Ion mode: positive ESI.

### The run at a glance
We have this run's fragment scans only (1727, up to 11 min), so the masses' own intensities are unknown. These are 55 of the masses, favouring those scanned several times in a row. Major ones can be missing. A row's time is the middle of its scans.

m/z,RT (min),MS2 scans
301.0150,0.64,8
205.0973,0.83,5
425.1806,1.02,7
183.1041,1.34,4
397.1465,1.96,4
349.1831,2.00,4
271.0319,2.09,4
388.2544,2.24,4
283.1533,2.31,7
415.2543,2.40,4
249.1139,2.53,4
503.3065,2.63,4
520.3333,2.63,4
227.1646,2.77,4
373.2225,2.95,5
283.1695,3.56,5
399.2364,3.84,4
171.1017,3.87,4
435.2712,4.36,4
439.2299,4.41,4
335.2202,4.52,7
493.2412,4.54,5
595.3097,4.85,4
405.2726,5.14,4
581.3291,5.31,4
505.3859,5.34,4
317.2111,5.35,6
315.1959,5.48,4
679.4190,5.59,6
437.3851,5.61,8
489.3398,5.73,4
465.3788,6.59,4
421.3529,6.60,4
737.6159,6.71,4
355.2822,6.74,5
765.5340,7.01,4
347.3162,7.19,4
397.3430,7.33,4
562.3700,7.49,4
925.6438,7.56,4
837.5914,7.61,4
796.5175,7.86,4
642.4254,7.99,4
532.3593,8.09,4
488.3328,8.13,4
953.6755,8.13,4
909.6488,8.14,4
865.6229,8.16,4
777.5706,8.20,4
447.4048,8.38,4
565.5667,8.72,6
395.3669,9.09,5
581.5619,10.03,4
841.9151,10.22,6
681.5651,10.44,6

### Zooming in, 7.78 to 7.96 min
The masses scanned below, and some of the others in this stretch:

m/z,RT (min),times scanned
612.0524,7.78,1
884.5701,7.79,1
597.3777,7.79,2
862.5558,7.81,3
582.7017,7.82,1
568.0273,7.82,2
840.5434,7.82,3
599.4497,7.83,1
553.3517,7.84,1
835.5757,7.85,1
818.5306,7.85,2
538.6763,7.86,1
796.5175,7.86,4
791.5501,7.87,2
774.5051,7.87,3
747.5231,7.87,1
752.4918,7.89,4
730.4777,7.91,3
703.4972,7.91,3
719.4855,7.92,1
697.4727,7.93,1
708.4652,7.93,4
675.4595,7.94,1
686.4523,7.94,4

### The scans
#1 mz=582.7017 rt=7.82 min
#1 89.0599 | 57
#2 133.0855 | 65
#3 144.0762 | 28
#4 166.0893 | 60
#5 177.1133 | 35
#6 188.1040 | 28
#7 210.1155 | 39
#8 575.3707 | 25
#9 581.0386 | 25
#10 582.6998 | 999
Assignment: Low-mass fragments fit 144.0762 C5H10N3O2+, 133.0855 C6H13O3+, 89.0599 C4H9O2+. Often a marker: 133.0855 (polyethylene glycol unit), 89.0599 (polyethylene glycol unit); isomers are possible. No confident formula. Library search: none.

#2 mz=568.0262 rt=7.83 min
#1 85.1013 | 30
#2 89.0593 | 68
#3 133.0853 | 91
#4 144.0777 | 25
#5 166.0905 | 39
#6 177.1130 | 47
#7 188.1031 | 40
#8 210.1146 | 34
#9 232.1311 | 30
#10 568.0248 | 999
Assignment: Low-mass fragments fit 89.0593 C4H9O2+, 85.1013 C6H13+. Often a marker: 89.0593 (polyethylene glycol unit); isomers are possible. No confident formula. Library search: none.

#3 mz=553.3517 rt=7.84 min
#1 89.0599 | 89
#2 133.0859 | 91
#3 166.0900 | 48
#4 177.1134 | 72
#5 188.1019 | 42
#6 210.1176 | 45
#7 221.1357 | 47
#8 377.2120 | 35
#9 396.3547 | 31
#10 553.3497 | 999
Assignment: Ion formula probably C32H50NaO6+. This scan alone may not settle the call.

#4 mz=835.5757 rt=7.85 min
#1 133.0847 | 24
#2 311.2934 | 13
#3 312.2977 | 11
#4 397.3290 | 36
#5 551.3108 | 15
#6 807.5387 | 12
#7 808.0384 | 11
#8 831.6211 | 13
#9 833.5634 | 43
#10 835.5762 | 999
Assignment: Ion formula probably C42H84NaO14+. Another ion of the same compound would help confirm this.

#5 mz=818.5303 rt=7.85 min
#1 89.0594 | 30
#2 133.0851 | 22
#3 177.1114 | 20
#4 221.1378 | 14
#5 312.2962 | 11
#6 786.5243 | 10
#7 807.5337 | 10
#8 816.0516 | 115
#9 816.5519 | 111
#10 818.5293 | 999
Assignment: Ion formula probably C46H77NO9P+. This scan alone may not settle the call.

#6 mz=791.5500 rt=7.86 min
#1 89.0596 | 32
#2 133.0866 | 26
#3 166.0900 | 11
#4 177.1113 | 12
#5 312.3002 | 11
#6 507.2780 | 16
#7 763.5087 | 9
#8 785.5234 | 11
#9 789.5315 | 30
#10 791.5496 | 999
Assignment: Tentatively CCCCCCCCCCCCCCCCCC(=O)OCCOCCOCCOCCOCCOCCOCCOCCOCCOCCOCCO or a related isomer (C40H80O13, [M+Na]+).

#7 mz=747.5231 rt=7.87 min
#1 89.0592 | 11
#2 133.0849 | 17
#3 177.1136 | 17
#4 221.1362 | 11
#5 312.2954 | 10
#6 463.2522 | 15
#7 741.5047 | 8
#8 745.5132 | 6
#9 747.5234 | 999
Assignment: Ion formula probably C38H76NaO12+. This scan alone may not settle the call.

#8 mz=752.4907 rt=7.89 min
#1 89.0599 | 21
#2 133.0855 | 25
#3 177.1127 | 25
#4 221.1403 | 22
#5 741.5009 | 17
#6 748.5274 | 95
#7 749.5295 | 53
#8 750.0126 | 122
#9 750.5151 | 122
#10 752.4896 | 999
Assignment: Low-mass fragments fit 133.0855 C6H13O3+, 89.0599 C4H9O2+. Often a marker: 133.0855 (polyethylene glycol unit), 89.0599 (polyethylene glycol unit); isomers are possible. No confident formula. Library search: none.

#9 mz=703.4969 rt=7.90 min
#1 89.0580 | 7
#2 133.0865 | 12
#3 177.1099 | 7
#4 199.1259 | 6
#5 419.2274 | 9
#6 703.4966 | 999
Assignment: Ion formula probably C36H72NaO11+. This scan alone may not settle the call.

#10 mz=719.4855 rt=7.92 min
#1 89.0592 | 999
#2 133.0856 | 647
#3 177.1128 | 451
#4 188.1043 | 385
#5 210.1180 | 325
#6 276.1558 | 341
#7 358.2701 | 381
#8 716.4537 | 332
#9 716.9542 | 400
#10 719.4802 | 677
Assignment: Low-mass fragments fit 133.0856 C6H13O3+, 89.0592 C4H9O2+. Often a marker: 133.0856 (polyethylene glycol unit), 89.0592 (polyethylene glycol unit); isomers are possible. No confident formula. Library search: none.

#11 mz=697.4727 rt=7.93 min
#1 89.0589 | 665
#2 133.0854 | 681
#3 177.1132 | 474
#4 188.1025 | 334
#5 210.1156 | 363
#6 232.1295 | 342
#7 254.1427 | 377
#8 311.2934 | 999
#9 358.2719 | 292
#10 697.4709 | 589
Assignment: Low-mass fragments fit 89.0589 C4H9O2+. Often a marker: 89.0589 (polyethylene glycol unit); isomers are possible. No confident formula. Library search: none.

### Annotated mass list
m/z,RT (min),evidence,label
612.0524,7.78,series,"probably an ethoxylated polymer, in a series 44.026 Da apart in neutral mass"
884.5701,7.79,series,"probably an ethoxylated polymer, in a series 44.026 Da apart in neutral mass"
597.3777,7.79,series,"probably an ethoxylated polymer, in a series 44.026 Da apart in neutral mass"
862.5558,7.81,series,"probably an ethoxylated polymer, in a series 44.026 Da apart in neutral mass"
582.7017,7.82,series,"probably an ethoxylated polymer, in a series 44.026 Da apart in neutral mass"
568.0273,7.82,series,"probably an ethoxylated polymer, in a series 44.026 Da apart in neutral mass"
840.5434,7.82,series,"probably an ethoxylated polymer, in a series 44.026 Da apart in neutral mass"
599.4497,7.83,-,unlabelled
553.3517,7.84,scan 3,"tentatively C32H50NaO6+, in a PEG-type series, so probably a contaminant"
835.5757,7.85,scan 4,tentatively C42H84NaO14+
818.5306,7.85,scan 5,"tentatively C46H77NO9P+, in a PEG-type series, so probably a contaminant"
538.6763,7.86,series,"probably an ethoxylated polymer, in a series 44.026 Da apart in neutral mass"
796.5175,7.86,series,"probably an ethoxylated polymer, in a series 44.026 Da apart in neutral mass"
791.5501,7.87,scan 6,"tentatively CCCCCCCCCCCCCCCCCC(=O)OCCOCCOCCOCCOCCOCCOCCOCCOCCOCCOCCO or an isomer, C40H80O13 [M+Na]+, usually a lab contaminant"
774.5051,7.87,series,"probably an ethoxylated polymer, in a series 44.026 Da apart in neutral mass"
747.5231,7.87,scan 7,tentatively C38H76NaO12+
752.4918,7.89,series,"probably an ethoxylated polymer, in a series 44.026 Da apart in neutral mass"
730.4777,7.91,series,"probably an ethoxylated polymer, in a series 44.026 Da apart in neutral mass"
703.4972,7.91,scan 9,tentatively C36H72NaO11+
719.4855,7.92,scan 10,unlabelled
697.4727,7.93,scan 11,unlabelled
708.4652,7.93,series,"probably an ethoxylated polymer, in a series 44.026 Da apart in neutral mass"
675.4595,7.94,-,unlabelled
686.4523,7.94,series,"probably an ethoxylated polymer, in a series 44.026 Da apart in neutral mass"